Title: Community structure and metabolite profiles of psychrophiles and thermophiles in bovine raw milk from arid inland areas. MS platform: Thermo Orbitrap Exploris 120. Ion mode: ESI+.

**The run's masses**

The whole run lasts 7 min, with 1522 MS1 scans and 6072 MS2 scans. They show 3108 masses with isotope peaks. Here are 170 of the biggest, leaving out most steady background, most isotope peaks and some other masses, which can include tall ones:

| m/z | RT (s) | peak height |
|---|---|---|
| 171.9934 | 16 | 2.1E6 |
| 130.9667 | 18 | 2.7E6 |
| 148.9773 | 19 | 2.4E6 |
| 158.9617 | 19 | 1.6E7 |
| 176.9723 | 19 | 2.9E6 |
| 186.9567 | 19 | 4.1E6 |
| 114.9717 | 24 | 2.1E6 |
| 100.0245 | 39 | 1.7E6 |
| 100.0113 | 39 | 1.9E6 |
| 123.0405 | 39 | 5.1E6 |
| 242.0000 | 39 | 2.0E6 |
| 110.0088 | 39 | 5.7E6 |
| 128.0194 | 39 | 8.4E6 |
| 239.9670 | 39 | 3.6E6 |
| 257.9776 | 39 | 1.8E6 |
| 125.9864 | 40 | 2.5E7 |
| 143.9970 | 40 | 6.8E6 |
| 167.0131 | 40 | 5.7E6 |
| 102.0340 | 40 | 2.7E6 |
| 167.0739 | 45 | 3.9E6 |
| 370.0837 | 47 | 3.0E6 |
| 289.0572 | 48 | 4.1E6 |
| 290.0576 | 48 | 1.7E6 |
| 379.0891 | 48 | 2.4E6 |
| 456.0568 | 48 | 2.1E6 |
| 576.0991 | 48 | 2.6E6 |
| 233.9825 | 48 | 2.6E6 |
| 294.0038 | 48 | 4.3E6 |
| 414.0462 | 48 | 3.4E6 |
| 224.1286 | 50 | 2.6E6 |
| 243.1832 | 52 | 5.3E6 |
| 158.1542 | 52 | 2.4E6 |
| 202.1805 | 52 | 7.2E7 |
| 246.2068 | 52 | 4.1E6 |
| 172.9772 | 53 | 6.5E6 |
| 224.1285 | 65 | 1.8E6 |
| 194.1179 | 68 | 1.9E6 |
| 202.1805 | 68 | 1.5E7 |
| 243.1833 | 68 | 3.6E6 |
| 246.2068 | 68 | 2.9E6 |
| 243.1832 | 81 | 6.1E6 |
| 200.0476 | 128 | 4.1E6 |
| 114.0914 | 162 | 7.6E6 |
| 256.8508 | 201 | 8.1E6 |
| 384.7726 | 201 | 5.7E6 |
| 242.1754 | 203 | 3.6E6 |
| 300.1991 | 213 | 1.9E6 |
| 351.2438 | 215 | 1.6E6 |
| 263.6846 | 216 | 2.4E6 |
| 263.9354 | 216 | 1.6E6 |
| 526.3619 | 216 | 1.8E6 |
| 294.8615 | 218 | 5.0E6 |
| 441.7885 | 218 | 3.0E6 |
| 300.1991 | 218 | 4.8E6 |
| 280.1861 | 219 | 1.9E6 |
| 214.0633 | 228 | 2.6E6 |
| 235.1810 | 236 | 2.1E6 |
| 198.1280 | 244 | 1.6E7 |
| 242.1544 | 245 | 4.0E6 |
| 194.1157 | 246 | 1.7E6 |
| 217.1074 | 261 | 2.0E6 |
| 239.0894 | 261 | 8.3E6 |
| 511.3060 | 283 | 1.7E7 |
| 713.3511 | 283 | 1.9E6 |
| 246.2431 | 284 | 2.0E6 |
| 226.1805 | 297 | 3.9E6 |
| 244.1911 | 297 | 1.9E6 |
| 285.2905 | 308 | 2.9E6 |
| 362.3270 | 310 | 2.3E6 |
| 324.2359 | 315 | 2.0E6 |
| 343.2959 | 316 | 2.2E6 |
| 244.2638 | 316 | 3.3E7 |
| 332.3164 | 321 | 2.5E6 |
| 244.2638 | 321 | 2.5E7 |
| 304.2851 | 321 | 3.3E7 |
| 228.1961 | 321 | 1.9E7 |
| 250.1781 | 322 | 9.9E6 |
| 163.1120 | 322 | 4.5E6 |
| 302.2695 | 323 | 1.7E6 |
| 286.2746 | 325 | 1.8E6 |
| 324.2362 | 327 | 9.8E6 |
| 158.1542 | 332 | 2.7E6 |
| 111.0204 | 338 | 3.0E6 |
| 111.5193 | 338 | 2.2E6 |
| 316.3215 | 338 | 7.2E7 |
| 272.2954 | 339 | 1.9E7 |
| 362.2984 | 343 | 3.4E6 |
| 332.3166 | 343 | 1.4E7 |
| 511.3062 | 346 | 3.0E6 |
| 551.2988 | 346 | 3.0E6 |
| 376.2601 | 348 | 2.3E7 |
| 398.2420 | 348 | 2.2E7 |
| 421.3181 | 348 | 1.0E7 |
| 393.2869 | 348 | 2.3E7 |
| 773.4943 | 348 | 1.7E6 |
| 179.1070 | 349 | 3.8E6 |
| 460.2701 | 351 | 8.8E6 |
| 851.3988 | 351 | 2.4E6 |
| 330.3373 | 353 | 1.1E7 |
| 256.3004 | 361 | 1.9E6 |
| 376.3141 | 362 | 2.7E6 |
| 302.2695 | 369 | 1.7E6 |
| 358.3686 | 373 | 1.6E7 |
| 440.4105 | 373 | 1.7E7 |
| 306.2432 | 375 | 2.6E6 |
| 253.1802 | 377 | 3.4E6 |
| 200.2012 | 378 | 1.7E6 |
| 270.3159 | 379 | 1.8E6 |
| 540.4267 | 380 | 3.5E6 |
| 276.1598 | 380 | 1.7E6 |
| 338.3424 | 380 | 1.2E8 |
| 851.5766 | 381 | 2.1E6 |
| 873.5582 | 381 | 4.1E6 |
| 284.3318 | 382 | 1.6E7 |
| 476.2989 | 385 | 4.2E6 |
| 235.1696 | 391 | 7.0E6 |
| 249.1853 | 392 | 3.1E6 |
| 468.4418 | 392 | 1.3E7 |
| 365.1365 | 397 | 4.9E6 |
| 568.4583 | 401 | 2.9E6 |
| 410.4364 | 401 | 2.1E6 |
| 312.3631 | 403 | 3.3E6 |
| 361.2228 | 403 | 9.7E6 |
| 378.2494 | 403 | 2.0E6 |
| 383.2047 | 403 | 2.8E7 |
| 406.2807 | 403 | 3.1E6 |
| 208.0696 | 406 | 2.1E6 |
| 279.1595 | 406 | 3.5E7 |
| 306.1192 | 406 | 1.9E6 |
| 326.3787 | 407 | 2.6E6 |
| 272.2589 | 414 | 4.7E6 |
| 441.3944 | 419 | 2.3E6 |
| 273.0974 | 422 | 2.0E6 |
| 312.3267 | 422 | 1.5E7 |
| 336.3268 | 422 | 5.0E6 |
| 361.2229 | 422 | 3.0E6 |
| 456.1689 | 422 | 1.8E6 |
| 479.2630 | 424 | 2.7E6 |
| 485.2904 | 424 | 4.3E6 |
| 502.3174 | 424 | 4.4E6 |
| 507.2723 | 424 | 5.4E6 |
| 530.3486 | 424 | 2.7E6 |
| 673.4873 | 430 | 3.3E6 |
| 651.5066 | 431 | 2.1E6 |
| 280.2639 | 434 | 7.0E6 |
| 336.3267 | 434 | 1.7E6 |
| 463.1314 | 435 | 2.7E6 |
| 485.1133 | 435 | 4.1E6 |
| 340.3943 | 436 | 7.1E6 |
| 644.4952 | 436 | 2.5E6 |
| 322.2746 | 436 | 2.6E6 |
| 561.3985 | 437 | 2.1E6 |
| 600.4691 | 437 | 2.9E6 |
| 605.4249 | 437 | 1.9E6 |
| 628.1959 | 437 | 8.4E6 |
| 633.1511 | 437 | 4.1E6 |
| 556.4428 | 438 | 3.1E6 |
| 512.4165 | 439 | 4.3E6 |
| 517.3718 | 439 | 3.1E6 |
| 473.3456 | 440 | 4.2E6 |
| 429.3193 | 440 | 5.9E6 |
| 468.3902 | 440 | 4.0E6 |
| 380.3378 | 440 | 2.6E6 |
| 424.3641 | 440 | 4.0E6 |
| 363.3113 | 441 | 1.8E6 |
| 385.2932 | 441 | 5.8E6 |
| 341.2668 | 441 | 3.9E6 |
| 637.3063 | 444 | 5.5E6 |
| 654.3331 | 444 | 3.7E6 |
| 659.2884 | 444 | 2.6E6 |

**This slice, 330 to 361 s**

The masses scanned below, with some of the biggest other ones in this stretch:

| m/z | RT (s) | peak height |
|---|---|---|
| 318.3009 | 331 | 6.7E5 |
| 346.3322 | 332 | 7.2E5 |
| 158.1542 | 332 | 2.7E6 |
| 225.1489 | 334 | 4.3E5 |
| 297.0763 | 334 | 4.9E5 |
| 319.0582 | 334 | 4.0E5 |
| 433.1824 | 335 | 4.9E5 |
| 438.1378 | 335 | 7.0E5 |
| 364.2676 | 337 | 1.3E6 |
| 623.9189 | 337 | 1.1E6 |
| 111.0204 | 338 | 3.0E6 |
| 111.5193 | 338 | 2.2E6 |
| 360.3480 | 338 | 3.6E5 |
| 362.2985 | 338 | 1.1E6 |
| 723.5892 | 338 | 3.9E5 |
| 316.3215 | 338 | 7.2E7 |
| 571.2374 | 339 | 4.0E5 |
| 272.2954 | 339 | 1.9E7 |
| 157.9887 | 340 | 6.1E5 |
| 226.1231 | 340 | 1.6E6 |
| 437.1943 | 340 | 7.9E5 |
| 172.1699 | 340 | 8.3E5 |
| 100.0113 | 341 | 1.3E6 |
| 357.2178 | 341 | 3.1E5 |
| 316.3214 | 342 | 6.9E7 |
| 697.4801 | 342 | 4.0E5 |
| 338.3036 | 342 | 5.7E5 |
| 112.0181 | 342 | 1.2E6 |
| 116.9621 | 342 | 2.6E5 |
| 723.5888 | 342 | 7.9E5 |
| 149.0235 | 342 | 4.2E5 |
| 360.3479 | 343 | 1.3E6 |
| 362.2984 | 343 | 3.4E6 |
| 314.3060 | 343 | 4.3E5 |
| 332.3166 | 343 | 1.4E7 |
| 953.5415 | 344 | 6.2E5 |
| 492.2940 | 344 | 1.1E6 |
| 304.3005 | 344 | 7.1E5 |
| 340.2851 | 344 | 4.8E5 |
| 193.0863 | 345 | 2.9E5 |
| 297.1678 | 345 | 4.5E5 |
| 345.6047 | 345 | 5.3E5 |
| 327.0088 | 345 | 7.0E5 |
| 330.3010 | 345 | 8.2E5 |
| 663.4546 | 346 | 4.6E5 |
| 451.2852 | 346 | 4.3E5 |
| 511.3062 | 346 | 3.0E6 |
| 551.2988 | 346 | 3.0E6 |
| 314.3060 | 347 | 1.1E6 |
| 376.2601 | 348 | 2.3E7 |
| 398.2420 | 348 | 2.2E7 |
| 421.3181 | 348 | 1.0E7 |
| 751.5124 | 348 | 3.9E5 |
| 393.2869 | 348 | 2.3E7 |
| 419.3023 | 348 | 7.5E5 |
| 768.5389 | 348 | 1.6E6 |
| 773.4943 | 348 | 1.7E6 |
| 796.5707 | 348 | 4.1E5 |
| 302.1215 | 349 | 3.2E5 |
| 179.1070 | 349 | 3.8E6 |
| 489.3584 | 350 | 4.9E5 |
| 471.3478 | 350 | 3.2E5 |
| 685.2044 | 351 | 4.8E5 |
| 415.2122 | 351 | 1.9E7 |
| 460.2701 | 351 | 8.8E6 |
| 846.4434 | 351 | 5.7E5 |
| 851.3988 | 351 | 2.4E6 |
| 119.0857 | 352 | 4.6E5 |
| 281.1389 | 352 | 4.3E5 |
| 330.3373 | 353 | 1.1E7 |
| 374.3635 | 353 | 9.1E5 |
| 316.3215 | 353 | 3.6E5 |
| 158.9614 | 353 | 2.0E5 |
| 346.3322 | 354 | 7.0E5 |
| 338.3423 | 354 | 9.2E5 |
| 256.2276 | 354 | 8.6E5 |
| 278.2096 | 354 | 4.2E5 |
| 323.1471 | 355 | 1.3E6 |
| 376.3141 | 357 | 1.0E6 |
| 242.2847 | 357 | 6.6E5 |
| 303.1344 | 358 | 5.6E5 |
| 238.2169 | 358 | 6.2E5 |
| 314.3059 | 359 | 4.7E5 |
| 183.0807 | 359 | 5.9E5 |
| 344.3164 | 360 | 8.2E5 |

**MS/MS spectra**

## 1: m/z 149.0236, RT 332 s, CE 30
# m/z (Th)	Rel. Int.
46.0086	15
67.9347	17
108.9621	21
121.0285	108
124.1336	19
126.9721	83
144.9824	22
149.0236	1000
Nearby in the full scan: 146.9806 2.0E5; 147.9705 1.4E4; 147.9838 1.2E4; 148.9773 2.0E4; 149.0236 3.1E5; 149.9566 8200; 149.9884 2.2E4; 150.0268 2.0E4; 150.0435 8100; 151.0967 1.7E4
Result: The ion is C8H5O3+.

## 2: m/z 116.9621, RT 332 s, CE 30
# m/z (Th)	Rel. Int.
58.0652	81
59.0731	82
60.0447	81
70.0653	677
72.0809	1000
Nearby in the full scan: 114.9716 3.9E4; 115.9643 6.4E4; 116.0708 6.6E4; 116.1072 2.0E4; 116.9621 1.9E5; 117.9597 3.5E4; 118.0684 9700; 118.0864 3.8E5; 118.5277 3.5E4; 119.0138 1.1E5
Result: No formula scored well. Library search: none.

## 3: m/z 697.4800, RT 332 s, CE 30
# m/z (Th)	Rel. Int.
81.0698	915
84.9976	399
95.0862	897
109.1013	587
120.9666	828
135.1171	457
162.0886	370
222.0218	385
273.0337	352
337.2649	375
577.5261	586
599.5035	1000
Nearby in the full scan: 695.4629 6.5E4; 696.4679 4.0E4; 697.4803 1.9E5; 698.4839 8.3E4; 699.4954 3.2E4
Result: Ion formula probably C37H71NaO8P+. Class: Glycerophospholipids.
Annotated peaks:
599.5035 = C37H68NaO4+
135.1171 = C10H15+
109.1013 = C8H13+
95.0862 = C7H11+
81.0698 = C6H9+

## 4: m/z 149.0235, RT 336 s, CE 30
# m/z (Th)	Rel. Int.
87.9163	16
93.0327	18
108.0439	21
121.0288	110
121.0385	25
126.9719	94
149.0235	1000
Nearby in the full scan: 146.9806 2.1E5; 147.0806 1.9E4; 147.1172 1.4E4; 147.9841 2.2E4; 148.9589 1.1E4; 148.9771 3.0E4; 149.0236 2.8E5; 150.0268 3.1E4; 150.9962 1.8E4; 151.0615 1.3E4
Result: The ion is C8H5O3+.

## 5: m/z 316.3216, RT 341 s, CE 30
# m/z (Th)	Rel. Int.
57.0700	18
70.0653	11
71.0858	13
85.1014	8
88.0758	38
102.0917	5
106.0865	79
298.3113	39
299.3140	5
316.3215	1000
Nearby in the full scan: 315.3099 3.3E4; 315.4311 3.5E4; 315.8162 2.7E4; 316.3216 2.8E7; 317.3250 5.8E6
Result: The ion is C19H42NO2+.
Annotated peaks:
316.3215 = C19H42NO2+ (precursor)
298.3113 = C19H40NO+
85.1014 = C6H13+
71.0858 = C5H11+
57.0700 = C4H9+

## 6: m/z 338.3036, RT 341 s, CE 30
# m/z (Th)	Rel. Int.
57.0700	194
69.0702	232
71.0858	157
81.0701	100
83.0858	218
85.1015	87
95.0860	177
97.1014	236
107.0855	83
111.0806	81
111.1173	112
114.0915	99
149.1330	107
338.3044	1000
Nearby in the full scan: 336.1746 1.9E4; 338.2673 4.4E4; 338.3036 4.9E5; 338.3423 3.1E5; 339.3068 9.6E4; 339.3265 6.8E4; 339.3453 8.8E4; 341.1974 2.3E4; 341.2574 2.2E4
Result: The ion is C19H41NNaO2+. This ion alone may not settle the call.
Annotated peaks:
338.3044 = C19H41NNaO2+ (precursor)
149.1330 = C11H17+
114.0915 = C6H12NO+
111.1173 = C8H15+
111.0806 = C7H11O+
107.0855 = C8H11+
97.1014 = C7H13+
95.0860 = C7H11+
85.1015 = C6H13+
83.0858 = C6H11+
81.0701 = C6H9+
71.0858 = C5H11+
69.0702 = C5H9+
57.0700 = C4H9+

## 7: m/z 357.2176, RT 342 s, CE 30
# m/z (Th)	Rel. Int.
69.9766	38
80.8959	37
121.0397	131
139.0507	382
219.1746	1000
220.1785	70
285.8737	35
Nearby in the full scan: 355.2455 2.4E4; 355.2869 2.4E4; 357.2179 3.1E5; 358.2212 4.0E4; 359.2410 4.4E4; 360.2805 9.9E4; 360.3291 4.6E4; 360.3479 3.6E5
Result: Tentative formulas, best first: C21H29N2O3+, score 0.89. Under C21H29N2O3+: assigned product ions: 219.1746 C15H23O+, 139.0507 C6H7N2O2+, 121.0397 C6H5N2O+. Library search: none.

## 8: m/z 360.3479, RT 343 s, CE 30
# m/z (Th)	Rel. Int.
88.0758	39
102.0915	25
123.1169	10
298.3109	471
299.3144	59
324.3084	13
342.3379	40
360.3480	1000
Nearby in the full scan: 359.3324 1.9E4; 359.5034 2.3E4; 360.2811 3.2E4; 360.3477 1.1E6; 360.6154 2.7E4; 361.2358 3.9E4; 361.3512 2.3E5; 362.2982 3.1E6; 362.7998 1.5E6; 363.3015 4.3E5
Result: C21H46NO3+; most likely C21H45NO3 as [M+H]+. No structure assigned.
Annotated peaks:
360.3480 = C21H46NO3+ (precursor)
342.3379 = C21H44NO2+
298.3109 = C19H40NO+
102.0915 = C5H12NO+
88.0758 = C4H10NO+
Possible structures for C21H45NO3 [M+H]+ (probability):
21% CCCCCCCCCCCCCCCN(CCO)CCOCCO (in silico)
79% other

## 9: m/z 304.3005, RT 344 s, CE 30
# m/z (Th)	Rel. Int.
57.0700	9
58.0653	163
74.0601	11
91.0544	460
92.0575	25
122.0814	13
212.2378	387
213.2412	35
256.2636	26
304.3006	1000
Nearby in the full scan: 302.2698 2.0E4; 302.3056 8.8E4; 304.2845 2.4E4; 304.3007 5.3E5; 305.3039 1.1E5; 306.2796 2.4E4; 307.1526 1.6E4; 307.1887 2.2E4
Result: The ion is C21H38N+. Class: Benzene and substituted derivatives.
Annotated peaks:
304.3006 = C21H38N+ (precursor)
212.2378 = C14H30N+
91.0544 = C7H7+
58.0653 = C3H8N+

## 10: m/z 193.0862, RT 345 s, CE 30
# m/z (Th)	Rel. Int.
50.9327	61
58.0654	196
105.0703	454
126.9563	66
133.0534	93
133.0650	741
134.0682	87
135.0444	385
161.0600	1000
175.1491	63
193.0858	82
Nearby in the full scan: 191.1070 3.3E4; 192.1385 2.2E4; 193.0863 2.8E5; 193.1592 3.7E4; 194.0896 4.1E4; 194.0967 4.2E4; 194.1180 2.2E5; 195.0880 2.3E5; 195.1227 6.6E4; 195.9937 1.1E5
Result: Likely Sinapyl alcohol, COc1cc(C=CCO)cc(OC)c1O or a close isomer (C11H14O4, [M+H-H2O]+). Class: Phenols.
Annotated peaks:
193.0858 = C11H13O3+ (precursor)
161.0600 = C10H9O2+
135.0444 = C8H7O2+
133.0650 = C9H9O+
105.0703 = C8H9+
Possible structures for C11H14O4 [M+H-H2O]+ (probability):
35% Sinapyl alcohol, COc1cc(C=CCO)cc(OC)c1O
65% other

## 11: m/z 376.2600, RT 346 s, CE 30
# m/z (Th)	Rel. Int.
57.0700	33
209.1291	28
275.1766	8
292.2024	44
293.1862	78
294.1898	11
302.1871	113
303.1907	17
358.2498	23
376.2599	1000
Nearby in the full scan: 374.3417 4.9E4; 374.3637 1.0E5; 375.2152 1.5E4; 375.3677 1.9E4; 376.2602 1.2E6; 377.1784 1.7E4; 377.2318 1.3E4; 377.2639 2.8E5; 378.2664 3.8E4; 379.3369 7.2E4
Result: The ion is C21H34N3O3+. Class: Benzene and substituted derivatives.
Annotated peaks:
376.2599 = C21H34N3O3+ (precursor)
358.2498 = C21H32N3O2+
302.1871 = C17H24N3O2+
293.1862 = C16H25N2O3+
292.2024 = C16H26N3O2+
275.1766 = C16H23N2O2+
209.1291 = C11H17N2O2+
57.0700 = C4H9+

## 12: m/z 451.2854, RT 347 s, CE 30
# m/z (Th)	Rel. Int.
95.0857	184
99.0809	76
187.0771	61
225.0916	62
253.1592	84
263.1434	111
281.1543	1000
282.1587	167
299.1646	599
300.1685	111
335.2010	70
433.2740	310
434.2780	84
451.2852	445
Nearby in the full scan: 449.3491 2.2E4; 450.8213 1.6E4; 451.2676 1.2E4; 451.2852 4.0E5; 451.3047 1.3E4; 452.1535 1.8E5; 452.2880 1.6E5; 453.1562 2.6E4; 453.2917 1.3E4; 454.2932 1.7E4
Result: Ion formula probably C29H39O4+.
Annotated peaks:
451.2852 = C29H39O4+ (precursor)
433.2740 = C29H37O3+
335.2010 = C23H27O2+
299.1646 = C19H23O3+
281.1543 = C19H21O2+
263.1434 = C19H19O+
253.1592 = C18H21O+
225.0916 = C15H13O2+
99.0809 = C6H11O+
95.0857 = C7H11+

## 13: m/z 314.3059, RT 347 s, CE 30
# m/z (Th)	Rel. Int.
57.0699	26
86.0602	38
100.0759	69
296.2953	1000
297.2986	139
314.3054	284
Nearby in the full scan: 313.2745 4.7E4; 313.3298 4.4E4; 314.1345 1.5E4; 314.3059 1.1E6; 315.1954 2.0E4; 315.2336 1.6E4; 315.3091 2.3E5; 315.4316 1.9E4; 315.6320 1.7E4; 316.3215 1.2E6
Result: C19H40NO2+; most likely C19H39NO2 as [M+H]+. No structure assigned.
Annotated peaks:
314.3054 = C19H40NO2+ (precursor)
296.2953 = C19H38NO+
100.0759 = C5H10NO+

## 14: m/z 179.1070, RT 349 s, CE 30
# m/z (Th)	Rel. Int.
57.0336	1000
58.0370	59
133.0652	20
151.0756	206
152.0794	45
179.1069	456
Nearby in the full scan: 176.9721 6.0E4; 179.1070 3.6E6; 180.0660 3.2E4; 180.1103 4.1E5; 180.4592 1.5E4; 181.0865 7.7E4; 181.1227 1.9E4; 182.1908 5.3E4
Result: The ion is C11H15O2+.
Annotated peaks:
179.1069 = C11H15O2+ (precursor)
151.0756 = C9H11O2+
57.0336 = C3H5O+

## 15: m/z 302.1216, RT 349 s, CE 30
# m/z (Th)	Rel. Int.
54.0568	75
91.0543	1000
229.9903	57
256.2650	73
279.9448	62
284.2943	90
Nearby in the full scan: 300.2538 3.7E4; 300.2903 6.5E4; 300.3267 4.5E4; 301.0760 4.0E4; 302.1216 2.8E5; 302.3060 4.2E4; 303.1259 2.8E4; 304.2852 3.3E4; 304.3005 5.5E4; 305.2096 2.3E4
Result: By mass alone: 91.0543 C7H7+. Often a marker: 91.0543 (benzyl or tropylium); isomers are possible. Tentative formulas, best first: C17H20NO2S+, score 0.16. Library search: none.

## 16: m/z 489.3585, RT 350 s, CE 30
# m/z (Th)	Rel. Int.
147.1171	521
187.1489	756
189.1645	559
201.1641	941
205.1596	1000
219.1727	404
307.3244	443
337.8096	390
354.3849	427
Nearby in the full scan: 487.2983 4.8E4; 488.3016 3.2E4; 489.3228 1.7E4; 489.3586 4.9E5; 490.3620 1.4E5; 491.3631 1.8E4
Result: Ion formula probably C30H49O5+. This ion alone may not settle the call.
Annotated peaks:
205.1596 = C14H21O+
201.1641 = C15H21+
189.1645 = C14H21+
187.1489 = C14H19+
147.1171 = C11H15+

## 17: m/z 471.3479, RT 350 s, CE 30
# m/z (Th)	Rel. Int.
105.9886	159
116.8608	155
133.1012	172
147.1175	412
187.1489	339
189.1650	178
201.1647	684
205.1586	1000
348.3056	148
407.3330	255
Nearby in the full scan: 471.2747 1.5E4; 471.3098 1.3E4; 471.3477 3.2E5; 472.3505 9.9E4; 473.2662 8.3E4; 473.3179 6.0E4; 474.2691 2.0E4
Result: C30H47O4+; most likely C30H46O4 as [M+H]+. No structure assigned. Class: Prenol lipids.
Annotated peaks:
205.1586 = C14H21O+
201.1647 = C15H21+
189.1650 = C14H21+
187.1489 = C14H19+
147.1175 = C11H15+
133.1012 = C10H13+
Possible structures (probability):
22% Goreishic acid I, CC1=C2C3=CCC4C5(C)CC(O)C(O)C(C)(C)C5CCC4(C)C3(C)CCC2(C(=O)O)CCC1C as [M+H]+
7% euscaphic acid, CC1CCC2(C(=O)O)CCC3(C)C(=CCC4C5(C)CC(O)C(O)C(C)(C)C5CCC43C)C2C1(C)O as [M+H-H2O]+
6% Virgatic acid, CC1(C)CCC2(C(=O)O)CCC3(C)C(=CCC4C5(C)C(=O)CC(O)C(C)(C)C5CCC43C)C2C1 as [M+H]+
5% 3-Oxopomolic acid, CC1CCC2(C(=O)O)CCC3(C)C(=CCC4C5(C)CCC(=O)C(C)(C)C5CCC43C)C2C1(C)O as [M+H]+
4% Lantanolic acid, CC1(C)CCC2(C(=O)O)CCC3(C)C(=CCC4C56CCC(O)(OC5)C(C)(C)C6CCC43C)C2C1 as [M+H]+
56% other

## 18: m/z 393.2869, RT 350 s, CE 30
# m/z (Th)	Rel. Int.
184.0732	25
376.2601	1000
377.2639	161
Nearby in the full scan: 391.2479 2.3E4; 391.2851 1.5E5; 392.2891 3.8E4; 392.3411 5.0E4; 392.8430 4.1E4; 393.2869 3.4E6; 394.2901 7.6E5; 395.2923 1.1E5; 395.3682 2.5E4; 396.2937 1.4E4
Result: Comes out with scan 11, and together they fit one molecule, C21H33N3O3, as [M+H]+ there and [M+NH4]+ here. Tentatively CC(C)(C)C(=O)Nc1cc(NC(=O)C(C)(C)C)cc(NC(=O)C(C)(C)C)c1 (C21H33N3O3, [M+NH4]+). This ion alone may not settle the call.
Annotated peaks:
376.2601 = C21H34N3O3+

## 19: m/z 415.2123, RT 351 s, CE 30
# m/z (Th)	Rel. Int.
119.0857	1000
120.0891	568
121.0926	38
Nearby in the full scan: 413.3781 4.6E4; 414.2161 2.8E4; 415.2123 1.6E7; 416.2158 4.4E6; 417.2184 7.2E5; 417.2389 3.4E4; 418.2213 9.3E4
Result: The ion is C24H31O6+.
Annotated peaks:
119.0857 = C9H11+
Possible structures for C24H30O6 [M+H]+ (probability):
10% Austinoneol, C=C1C2(C)CC3=C(C)C4(C=CC(=O)OC4(C)C)CCC3(C)C1(C(=O)OC)C(=O)C2O
90% other

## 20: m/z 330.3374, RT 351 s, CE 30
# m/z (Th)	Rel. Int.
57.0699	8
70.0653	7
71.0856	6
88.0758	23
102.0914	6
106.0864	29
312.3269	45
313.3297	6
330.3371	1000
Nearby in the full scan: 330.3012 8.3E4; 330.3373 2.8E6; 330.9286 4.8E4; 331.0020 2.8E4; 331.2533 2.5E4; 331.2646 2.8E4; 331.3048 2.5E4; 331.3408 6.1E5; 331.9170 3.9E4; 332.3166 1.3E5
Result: The ion is C20H44NO2+. Possibly formed in the source.
Annotated peaks:
330.3371 = C20H44NO2+ (precursor)
312.3269 = C20H42NO+
71.0856 = C5H11+
57.0699 = C4H9+

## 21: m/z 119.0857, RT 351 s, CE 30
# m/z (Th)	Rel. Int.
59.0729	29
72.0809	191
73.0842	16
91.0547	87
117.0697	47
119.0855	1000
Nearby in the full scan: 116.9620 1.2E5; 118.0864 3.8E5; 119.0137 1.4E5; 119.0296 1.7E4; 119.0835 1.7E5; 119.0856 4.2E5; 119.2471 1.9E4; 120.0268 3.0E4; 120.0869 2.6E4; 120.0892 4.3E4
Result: Elutes with scan 19, whose fragments include this mass, so it may be a piece formed before the scan. From this scan alone: The ion is C9H11+.

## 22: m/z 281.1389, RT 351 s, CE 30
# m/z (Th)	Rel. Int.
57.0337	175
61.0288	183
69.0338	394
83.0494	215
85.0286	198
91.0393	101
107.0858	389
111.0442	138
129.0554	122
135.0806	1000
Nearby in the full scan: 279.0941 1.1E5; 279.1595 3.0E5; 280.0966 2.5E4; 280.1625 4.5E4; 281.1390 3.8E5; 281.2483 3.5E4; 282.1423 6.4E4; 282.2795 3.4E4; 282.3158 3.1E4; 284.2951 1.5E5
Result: The ion is C15H21O5+.
Annotated peaks:
135.0806 = C9H11O+
129.0554 = C6H9O3+
111.0442 = C6H7O2+
107.0858 = C8H11+
91.0393 = C3H7O3+
85.0286 = C4H5O2+
83.0494 = C5H7O+
69.0338 = C4H5O+
61.0288 = C2H5O2+
57.0337 = C3H5O+
Possible structures for C15H22O6 [M+H-H2O]+ (probability):
27% Cc1ccc(C2OC(CO)C(O)C(C(O)CO)O2)cc1C
9% Cc1ccc(C2OCC(O)C(C(O)C(O)CO)O2)cc1C
7% Cc1ccc(C2OCC(O)C(C(O)C(O)CO)O2)c(C)c1
57% other

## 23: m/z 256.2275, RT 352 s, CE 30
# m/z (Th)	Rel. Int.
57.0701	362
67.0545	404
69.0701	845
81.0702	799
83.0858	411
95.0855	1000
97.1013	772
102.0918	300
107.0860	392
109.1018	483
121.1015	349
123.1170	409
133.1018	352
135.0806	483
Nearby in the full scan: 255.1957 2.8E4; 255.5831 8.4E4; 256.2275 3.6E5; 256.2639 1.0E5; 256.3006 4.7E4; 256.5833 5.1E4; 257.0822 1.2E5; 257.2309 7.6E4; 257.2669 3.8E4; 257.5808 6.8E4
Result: The ion is C15H30NO2+.
Annotated peaks:
135.0806 = C9H11O+
133.1018 = C10H13+
123.1170 = C9H15+
121.1015 = C9H13+
109.1018 = C8H13+
107.0860 = C8H11+
97.1013 = C7H13+
95.0855 = C7H11+
83.0858 = C6H11+
81.0702 = C6H9+
69.0701 = C5H9+
67.0545 = C5H7+
57.0701 = C4H9+

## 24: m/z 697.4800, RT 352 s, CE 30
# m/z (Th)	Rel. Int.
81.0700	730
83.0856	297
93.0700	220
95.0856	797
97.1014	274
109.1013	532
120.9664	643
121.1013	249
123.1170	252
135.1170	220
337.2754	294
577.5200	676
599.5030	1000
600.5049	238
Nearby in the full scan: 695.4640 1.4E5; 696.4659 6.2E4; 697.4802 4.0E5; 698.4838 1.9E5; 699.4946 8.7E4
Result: A weak lead: PA 36:4, C39H69O8P, [M+H]+. This scan alone may not settle the call.
Annotated peaks:
599.5030 = C39H67O4+
577.5200 = C37H69O4+
135.1170 = C10H15+
123.1170 = C9H15+
121.1013 = C9H13+
109.1013 = C8H13+
97.1014 = C7H13+
95.0856 = C7H11+
93.0700 = C7H9+
83.0856 = C6H11+
81.0700 = C6H9+

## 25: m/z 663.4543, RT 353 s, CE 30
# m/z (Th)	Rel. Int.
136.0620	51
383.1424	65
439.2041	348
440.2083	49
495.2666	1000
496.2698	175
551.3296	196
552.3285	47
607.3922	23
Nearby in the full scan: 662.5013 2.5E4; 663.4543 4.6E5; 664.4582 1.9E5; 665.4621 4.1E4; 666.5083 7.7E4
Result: Likely Tris(2,4-di-tert-butylphenyl)phosphate, CC(C)(C)c1ccc(OP(=O)(Oc2ccc(C(C)(C)C)cc2C(C)(C)C)Oc2ccc(C(C)(C)C)cc2C(C)(C)C)c(C(C)(C)C)c1 (C42H63O4P, [M+H]+). Class: Organic phosphoric acids and derivatives.
Annotated peaks:
551.3296 = C34H48O4P+
495.2666 = C30H40O4P+
439.2041 = C26H32O4P+
383.1424 = C22H24O4P+
Possible structures for C42H63O4P [M+H]+ (probability):
83% Tris(2,4-di-tert-butylphenyl)phosphate, CC(C)(C)c1ccc(OP(=O)(Oc2ccc(C(C)(C)C)cc2C(C)(C)C)Oc2ccc(C(C)(C)C)cc2C(C)(C)C)c(C(C)(C)C)c1
17% other

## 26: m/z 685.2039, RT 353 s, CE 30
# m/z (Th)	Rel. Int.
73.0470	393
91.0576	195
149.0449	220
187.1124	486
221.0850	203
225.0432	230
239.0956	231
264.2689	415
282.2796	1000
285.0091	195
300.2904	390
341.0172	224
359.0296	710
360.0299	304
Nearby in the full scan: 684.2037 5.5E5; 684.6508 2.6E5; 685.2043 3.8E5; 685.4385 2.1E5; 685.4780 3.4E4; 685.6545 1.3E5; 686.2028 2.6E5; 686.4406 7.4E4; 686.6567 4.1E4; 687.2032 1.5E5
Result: Reads as siloxane background ion. The spectrum may be mixed.

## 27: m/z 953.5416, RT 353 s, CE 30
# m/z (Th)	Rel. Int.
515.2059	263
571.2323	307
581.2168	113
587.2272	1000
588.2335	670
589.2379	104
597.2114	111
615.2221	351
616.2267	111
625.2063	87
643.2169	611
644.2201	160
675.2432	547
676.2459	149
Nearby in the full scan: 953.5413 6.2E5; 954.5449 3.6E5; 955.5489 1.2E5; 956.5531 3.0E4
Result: Ion formula probably C56H74N4NaO8+. This ion alone may not settle the call.
Annotated peaks:
675.2432 = C36H36N4NaO8+
643.2169 = C35H32N4NaO7+
625.2063 = C35H30N4NaO6+
615.2221 = C34H32N4NaO6+
597.2114 = C34H30N4NaO5+
587.2272 = C33H32N4NaO5+

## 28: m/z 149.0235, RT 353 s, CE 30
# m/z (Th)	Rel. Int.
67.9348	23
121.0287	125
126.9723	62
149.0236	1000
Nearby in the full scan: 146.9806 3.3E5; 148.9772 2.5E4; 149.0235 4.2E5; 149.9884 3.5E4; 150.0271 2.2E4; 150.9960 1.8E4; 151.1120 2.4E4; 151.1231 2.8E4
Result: Ion formula probably C8H5O3+. Possibly formed in the source.
Annotated peaks:
149.0236 = C8H5O3+ (precursor)
121.0287 = C7H5O2+

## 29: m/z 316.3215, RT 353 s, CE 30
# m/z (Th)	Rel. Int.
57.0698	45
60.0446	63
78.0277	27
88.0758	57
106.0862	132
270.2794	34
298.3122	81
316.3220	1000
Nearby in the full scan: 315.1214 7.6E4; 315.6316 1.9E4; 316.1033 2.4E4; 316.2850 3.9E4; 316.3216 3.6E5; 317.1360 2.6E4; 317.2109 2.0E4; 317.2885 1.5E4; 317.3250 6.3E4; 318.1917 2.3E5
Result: Tentatively 2-[2-hydroxyethyl(pentadecyl)amino]ethanol, CCCCCCCCCCCCCCCN(CCO)CCO or a related isomer (C19H41NO2, [M+H]+).
Annotated peaks:
316.3220 = C19H42NO2+ (precursor)
270.2794 = C17H36NO+
106.0862 = C4H12NO2+
88.0758 = C4H10NO+
60.0446 = C2H6NO+
57.0698 = C4H9+

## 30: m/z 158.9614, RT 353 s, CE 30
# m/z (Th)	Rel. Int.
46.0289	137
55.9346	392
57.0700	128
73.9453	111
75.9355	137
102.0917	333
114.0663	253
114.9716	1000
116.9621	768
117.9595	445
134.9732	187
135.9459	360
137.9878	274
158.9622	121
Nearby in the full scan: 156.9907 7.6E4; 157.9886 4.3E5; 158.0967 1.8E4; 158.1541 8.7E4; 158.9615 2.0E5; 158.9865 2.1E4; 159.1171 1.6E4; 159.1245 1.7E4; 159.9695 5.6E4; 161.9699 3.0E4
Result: Reads as salt cluster ion.

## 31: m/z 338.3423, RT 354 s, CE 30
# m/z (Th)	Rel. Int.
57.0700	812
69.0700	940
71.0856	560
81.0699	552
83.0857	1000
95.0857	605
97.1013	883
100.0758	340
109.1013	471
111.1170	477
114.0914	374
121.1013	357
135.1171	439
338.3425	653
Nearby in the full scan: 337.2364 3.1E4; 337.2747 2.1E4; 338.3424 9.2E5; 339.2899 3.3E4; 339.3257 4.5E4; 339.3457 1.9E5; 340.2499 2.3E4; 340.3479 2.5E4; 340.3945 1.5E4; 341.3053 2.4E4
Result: C22H44NO+; most likely C22H43NO as [M+H]+. No structure assigned. Class: Fatty Acyls.
Annotated peaks:
338.3425 = C22H44NO+ (precursor)
135.1171 = C10H15+
121.1013 = C9H13+
114.0914 = C6H12NO+
111.1170 = C8H15+
109.1013 = C8H13+
100.0758 = C5H10NO+
97.1013 = C7H13+
95.0857 = C7H11+
83.0857 = C6H11+
81.0699 = C6H9+
71.0856 = C5H11+
69.0700 = C5H9+
57.0700 = C4H9+

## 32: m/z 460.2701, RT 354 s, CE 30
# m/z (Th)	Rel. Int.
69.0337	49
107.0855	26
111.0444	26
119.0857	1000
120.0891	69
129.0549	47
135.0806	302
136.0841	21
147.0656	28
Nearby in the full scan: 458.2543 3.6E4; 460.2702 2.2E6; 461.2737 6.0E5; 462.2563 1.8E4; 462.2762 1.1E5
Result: Precursor ion composition C26H38NO6+; no structure assigned.
Annotated peaks:
135.0806 = C9H11O+
129.0549 = C6H9O3+
119.0857 = C9H11+
69.0337 = C4H5O+

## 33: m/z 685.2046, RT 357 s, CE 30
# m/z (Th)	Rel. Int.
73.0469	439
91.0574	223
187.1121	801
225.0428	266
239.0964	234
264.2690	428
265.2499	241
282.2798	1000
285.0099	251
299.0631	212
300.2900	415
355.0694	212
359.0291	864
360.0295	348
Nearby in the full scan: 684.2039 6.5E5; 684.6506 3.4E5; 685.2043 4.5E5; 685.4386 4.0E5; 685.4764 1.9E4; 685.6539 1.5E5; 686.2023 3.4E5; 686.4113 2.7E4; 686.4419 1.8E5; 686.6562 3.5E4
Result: Reads as siloxane background ion. The spectrum may be mixed.

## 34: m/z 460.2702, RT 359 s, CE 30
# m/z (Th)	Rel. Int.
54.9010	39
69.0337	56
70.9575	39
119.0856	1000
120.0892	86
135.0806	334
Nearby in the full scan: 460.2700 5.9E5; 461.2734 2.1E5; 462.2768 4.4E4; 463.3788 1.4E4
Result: Tentative formulas, best first: C26H38NO6+, score 0.73. Under C26H38NO6+: fragment formulas: 135.0806 C9H11O+, 119.0856 C9H11+, 69.0337 C4H5O+. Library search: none.

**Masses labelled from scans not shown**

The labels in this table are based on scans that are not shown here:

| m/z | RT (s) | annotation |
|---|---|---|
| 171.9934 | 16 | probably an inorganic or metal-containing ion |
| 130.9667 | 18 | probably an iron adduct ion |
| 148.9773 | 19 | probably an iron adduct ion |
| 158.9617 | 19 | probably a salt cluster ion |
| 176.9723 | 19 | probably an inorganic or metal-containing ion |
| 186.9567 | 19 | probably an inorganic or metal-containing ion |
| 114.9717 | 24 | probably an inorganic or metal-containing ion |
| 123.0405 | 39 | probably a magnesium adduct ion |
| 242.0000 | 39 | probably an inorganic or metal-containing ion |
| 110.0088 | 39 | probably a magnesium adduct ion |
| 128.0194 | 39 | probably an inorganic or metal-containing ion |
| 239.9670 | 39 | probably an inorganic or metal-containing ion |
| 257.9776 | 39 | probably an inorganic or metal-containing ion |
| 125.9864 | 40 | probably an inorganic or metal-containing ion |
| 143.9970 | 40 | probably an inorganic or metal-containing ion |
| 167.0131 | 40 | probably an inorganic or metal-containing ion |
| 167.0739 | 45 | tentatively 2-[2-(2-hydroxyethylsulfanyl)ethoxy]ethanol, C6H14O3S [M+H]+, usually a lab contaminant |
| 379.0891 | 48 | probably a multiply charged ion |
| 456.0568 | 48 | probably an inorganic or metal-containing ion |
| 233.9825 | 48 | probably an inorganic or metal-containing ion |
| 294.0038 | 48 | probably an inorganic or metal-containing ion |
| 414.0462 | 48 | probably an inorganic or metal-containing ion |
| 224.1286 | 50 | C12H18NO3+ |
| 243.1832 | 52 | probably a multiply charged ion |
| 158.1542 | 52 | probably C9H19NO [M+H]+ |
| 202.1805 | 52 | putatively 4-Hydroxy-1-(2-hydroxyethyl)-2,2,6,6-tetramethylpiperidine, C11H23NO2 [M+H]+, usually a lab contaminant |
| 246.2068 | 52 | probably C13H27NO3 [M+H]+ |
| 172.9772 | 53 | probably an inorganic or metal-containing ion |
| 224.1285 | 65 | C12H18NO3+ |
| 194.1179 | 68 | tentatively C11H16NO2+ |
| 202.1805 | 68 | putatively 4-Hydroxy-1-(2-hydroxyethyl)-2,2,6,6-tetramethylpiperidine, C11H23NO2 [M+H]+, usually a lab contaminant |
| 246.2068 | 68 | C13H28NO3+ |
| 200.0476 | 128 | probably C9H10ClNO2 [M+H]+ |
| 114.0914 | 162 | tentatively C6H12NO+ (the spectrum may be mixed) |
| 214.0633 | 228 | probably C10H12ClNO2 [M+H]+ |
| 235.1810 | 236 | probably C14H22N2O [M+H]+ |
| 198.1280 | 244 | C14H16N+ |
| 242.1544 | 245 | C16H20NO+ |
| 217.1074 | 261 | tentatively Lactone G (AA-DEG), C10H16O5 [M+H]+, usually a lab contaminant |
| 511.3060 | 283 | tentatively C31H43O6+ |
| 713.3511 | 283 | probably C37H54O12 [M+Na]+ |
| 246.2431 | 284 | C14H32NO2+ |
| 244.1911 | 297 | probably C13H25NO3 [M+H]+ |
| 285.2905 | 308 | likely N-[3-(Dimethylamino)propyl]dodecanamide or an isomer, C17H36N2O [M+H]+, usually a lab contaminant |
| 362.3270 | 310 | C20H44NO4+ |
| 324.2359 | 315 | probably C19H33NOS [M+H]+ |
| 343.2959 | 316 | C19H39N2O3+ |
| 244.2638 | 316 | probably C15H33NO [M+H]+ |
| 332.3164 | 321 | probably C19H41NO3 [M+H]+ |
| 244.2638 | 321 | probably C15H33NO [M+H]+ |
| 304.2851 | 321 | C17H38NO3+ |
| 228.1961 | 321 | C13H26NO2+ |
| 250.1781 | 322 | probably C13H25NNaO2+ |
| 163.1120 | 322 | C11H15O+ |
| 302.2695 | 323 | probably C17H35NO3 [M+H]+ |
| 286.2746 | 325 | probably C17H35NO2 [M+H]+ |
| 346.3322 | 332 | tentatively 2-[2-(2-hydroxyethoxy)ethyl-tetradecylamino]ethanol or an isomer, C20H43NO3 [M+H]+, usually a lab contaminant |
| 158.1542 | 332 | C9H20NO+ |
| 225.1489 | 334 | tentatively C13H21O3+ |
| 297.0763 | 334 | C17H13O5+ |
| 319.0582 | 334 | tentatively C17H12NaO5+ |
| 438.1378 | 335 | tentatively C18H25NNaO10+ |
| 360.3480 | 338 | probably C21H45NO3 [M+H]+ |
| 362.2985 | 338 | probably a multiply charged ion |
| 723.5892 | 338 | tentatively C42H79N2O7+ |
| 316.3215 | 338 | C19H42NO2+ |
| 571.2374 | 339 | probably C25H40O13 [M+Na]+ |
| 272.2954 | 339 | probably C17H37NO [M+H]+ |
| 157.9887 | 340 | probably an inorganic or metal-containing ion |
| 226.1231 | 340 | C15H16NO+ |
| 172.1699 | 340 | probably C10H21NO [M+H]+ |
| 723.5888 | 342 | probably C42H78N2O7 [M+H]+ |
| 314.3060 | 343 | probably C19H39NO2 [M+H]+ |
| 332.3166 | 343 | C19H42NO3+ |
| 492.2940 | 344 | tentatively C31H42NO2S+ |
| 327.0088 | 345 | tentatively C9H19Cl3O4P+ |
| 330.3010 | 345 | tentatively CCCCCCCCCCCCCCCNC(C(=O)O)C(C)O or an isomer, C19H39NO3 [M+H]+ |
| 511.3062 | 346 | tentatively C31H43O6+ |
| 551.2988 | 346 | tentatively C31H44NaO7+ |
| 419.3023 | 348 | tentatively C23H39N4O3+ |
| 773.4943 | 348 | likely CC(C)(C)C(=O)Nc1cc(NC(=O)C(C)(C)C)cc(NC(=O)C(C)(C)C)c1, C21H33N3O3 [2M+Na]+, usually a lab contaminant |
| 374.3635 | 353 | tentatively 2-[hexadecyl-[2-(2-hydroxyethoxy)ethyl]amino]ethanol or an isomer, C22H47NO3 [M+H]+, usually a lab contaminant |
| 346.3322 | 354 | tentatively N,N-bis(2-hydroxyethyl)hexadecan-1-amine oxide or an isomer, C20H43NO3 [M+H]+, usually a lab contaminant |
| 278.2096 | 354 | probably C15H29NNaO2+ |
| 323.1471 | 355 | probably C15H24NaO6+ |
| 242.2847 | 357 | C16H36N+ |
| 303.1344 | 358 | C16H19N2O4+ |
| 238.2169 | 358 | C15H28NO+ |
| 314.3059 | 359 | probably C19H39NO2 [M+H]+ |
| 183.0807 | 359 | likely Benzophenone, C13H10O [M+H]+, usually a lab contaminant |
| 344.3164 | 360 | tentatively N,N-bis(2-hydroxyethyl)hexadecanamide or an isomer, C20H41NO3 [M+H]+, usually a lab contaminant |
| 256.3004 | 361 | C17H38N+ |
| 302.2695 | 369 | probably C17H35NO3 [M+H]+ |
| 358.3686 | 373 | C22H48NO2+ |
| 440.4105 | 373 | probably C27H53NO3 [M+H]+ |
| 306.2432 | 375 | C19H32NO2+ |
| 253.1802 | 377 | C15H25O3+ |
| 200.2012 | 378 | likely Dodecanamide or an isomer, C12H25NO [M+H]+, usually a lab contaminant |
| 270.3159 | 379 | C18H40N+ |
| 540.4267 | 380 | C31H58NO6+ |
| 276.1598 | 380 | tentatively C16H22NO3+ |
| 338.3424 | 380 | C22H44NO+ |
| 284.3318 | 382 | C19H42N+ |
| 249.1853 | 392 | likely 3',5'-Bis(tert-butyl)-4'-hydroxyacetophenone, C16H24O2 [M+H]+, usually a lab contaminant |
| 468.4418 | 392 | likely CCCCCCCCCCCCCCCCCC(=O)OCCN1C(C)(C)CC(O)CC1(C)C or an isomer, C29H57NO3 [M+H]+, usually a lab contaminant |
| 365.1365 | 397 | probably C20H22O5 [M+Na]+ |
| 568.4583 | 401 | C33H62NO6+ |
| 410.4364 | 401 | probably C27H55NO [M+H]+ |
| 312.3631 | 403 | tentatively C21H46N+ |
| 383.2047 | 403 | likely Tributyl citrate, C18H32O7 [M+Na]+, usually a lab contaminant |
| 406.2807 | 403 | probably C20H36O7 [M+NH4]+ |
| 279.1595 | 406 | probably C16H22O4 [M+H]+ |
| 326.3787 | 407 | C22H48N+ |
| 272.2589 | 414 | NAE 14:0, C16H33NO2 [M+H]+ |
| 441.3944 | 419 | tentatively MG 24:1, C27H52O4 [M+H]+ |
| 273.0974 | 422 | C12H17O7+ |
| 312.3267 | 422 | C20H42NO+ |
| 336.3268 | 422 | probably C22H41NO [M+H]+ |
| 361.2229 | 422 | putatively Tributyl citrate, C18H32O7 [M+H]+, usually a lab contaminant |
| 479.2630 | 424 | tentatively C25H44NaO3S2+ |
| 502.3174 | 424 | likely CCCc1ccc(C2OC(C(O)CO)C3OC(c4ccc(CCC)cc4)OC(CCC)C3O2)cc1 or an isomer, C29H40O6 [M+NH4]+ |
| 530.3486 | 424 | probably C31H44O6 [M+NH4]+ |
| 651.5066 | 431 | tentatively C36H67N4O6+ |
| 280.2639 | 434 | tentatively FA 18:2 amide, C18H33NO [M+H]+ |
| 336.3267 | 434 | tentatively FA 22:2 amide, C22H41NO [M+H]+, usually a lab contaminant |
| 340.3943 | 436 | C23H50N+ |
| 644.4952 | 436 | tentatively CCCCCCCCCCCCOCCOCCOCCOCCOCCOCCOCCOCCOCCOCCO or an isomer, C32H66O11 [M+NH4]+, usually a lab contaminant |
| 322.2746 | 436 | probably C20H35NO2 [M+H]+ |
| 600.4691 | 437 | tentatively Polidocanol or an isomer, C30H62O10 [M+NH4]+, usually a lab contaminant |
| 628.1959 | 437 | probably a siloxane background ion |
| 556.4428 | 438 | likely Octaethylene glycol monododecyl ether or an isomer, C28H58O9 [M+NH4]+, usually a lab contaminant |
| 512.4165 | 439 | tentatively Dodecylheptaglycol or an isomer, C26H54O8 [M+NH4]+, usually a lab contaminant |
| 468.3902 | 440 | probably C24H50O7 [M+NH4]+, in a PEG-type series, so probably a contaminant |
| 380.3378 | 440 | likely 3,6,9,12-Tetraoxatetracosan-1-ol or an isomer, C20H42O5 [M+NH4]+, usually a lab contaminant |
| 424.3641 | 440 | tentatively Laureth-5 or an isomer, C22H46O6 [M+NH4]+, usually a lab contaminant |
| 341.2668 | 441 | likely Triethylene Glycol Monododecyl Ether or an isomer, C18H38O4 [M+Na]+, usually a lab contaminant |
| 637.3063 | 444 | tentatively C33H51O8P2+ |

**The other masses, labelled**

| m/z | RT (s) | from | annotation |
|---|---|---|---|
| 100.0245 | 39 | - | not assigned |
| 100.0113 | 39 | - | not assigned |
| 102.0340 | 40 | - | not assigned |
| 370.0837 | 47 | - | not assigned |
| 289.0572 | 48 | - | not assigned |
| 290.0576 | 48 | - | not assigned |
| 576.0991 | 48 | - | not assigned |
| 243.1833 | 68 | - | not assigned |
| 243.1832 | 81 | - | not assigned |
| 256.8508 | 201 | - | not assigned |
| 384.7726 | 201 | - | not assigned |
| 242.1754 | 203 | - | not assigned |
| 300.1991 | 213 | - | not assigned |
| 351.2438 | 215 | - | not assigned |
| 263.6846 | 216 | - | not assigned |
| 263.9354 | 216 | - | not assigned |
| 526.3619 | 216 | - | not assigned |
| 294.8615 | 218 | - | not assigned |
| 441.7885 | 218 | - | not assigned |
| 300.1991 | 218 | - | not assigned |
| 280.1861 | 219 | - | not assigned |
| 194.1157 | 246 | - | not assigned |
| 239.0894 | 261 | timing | probably [M+Na]+ of the molecule that gives 217.1074 (tentatively Lactone G (AA-DEG)), usually a lab contaminant |
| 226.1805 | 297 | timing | probably [M+H-H2O]+ of the molecule that gives 244.1911 (C13H25NO3) |
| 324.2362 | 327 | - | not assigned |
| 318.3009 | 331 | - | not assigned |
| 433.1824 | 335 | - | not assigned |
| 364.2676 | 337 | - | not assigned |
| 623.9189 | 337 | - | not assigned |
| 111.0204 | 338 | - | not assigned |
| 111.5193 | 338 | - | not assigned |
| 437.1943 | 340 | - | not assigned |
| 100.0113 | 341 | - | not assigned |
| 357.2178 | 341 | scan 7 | not assigned |
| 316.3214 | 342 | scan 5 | C19H42NO2+ |
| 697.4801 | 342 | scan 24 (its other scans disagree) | tentatively PA 36:4, C39H69O8P [M+H]+ |
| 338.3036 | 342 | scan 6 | probably C19H41NNaO2+ |
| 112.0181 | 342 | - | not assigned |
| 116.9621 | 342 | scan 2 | not assigned |
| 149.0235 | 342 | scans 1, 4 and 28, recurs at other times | probably C8H5O3+ (perhaps background, or a peak's tail) |
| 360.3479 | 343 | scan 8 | probably C21H45NO3 [M+H]+ |
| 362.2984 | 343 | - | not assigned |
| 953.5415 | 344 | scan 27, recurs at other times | tentatively C56H74N4NaO8+ (perhaps background, or a peak's tail) |
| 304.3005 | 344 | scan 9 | C21H38N+ |
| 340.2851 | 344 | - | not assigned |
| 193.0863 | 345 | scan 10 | likely Sinapyl alcohol or an isomer, C11H14O4 [M+H-H2O]+ |
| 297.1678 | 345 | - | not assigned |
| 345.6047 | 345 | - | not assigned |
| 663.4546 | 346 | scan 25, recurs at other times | likely Tris(2,4-di-tert-butylphenyl)phosphate, C42H63O4P [M+H]+, usually a lab contaminant (perhaps background, or a peak's tail) |
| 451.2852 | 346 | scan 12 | tentatively C29H39O4+ |
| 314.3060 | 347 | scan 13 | probably C19H39NO2 [M+H]+ |
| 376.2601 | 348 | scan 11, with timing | probably [M+H]+ of the molecule that gives 773.4943 (C21H33N3O3), usually a lab contaminant |
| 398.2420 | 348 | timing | probably [M+Na]+ of the molecule that gives 773.4943 (C21H33N3O3), usually a lab contaminant |
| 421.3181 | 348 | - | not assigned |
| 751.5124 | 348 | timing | probably [2M+H]+ of the molecule that gives 773.4943 (C21H33N3O3), usually a lab contaminant |
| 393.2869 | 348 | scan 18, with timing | probably [M+NH4]+ of the molecule that gives 773.4943 (C21H33N3O3), usually a lab contaminant |
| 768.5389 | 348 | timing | probably [2M+NH4]+ of the molecule that gives 773.4943 (C21H33N3O3), usually a lab contaminant |
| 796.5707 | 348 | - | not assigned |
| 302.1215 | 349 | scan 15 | not assigned |
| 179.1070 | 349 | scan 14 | C11H15O2+ |
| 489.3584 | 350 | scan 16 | tentatively C30H49O5+ |
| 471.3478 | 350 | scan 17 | probably C30H46O4 [M+H]+ |
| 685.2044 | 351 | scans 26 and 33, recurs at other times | probably a siloxane background ion (perhaps background, or a peak's tail) |
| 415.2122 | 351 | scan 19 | C24H31O6+, which with 851.3988, 846.4434 and 119.0857 fits [M+H]+ of C24H30O6 |
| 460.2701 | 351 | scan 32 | C26H38NO6+ |
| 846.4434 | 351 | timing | probably [2M+NH4]+ of the molecule that gives 415.2122 (C24H30O6) |
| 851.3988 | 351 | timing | probably [2M+Na]+ of the molecule that gives 415.2122 (C24H30O6) |
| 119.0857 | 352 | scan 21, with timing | C9H11+, probably an in-source fragment of the molecule that gives 415.2122 (C24H30O6) |
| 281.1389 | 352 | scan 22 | C15H21O5+ |
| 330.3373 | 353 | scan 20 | C20H44NO2+ |
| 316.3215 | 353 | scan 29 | tentatively 2-[2-hydroxyethyl(pentadecyl)amino]ethanol or an isomer, C19H41NO2 [M+H]+, usually a lab contaminant |
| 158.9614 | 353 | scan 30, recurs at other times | probably a salt cluster ion (perhaps background, or a peak's tail) |
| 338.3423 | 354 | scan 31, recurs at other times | probably C22H43NO [M+H]+ (perhaps background, or a peak's tail) |
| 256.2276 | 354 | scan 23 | C15H30NO2+ |
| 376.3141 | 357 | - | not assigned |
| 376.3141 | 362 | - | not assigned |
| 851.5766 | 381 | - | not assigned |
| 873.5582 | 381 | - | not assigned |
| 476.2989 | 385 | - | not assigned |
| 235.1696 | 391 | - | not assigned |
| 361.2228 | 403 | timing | probably [M+H]+ of the molecule that gives 383.2047 (likely Tributyl citrate), usually a lab contaminant |
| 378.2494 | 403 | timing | probably [M+NH4]+ of the molecule that gives 383.2047 (likely Tributyl citrate), usually a lab contaminant |
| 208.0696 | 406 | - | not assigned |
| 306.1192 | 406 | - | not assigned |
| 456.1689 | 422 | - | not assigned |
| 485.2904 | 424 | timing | probably [M+H]+ of the molecule that gives 502.3174 (C29H40O6) |
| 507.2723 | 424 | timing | probably [M+Na]+ of the molecule that gives 502.3174 (C29H40O6) |
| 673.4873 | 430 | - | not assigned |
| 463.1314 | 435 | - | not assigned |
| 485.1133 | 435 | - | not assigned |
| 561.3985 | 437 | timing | probably [M+Na]+ of the molecule that gives 556.4428 (likely Octaethylene glycol monododecyl ether or an isomer), usually a lab contaminant |
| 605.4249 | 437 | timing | probably [M+Na]+ of the molecule that gives 600.4691 (tentatively Polidocanol or an isomer), usually a lab contaminant |
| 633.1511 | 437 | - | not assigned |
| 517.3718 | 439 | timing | probably [M+Na]+ of the molecule that gives 512.4165 (tentatively Dodecylheptaglycol or an isomer), usually a lab contaminant |
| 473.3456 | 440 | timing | probably [M+Na]+ of the molecule that gives 468.3902 (C24H50O7), in a PEG-type series, so probably a contaminant |
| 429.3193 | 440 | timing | probably [M+Na]+ of the molecule that gives 424.3641 (tentatively Laureth-5 or an isomer), usually a lab contaminant |
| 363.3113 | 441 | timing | probably [M+H]+ of the molecule that gives 380.3378 (likely 3,6,9,12-Tetraoxatetracosan-1-ol or an isomer), usually a lab contaminant |
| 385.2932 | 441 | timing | probably [M+Na]+ of the molecule that gives 380.3378 (likely 3,6,9,12-Tetraoxatetracosan-1-ol or an isomer), usually a lab contaminant |
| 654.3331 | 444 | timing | probably [M+NH4]+ of the molecule that gives 637.3063 (tentatively C33H50O8P2) |
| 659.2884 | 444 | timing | probably [M+Na]+ of the molecule that gives 637.3063 (tentatively C33H50O8P2) |

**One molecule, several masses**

- At 261 s, 2 masses probably come from one molecule, tentatively Lactone G (AA-DEG) (C10H16O5), usually a lab contaminant: 217.1074 [M+H]+ and 239.0894 [M+Na]+.
- At 297 s, 2 masses probably come from one molecule, C13H25NO3: 244.1911 [M+H]+ and 226.1805 [M+H-H2O]+.
- At 348 s, 6 masses probably come from one molecule, likely CC(C)(C)C(=O)Nc1cc(NC(=O)C(C)(C)C)cc(NC(=O)C(C)(C)C)c1 (C21H33N3O3), usually a lab contaminant: 773.4943 [2M+Na]+, 376.2601 [M+H]+, 398.2420 [M+Na]+, 393.2869 [M+NH4]+, 751.5124 [2M+H]+ and 768.5389 [2M+NH4]+.
- At 351 s, 4 masses probably come from one molecule, C24H30O6: 415.2122 [M+H]+, 851.3988 [2M+Na]+, 846.4434 [2M+NH4]+ and 119.0857 fragment.
- At 403 s, 3 masses probably come from one molecule, likely Tributyl citrate (C18H32O7), usually a lab contaminant: 383.2047 [M+Na]+, 361.2228 [M+H]+ and 378.2494 [M+NH4]+.
- At 424 s, 3 masses probably come from one molecule, likely CCCc1ccc(C2OC(C(O)CO)C3OC(c4ccc(CCC)cc4)OC(CCC)C3O2)cc1 or an isomer (C29H40O6): 502.3174 [M+NH4]+, 485.2904 [M+H]+ and 507.2723 [M+Na]+.
- At 437 s, 2 masses probably come from one molecule, tentatively Polidocanol or an isomer (C30H62O10), usually a lab contaminant: 600.4691 [M+NH4]+ and 605.4249 [M+Na]+.
- At 438 s, 2 masses probably come from one molecule, likely Octaethylene glycol monododecyl ether or an isomer (C28H58O9), usually a lab contaminant: 556.4428 [M+NH4]+ and 561.3985 [M+Na]+.
- At 439 s, 2 masses probably come from one molecule, tentatively Dodecylheptaglycol or an isomer (C26H54O8), usually a lab contaminant: 512.4165 [M+NH4]+ and 517.3718 [M+Na]+.
- At 440 s, 2 masses probably come from one molecule, C24H50O7, in a PEG-type series, so probably a contaminant: 468.3902 [M+NH4]+ and 473.3456 [M+Na]+.
- At 440 s, 3 masses probably come from one molecule, likely 3,6,9,12-Tetraoxatetracosan-1-ol or an isomer (C20H42O5), usually a lab contaminant: 380.3378 [M+NH4]+, 363.3113 [M+H]+ and 385.2932 [M+Na]+.
- At 440 s, 2 masses probably come from one molecule, tentatively Laureth-5 or an isomer (C22H46O6), usually a lab contaminant: 424.3641 [M+NH4]+ and 429.3193 [M+Na]+.
- At 444 s, 3 masses probably come from one molecule, C33H50O8P2: 637.3063 [M+H]+, 659.2884 [M+Na]+ and 654.3331 [M+NH4]+.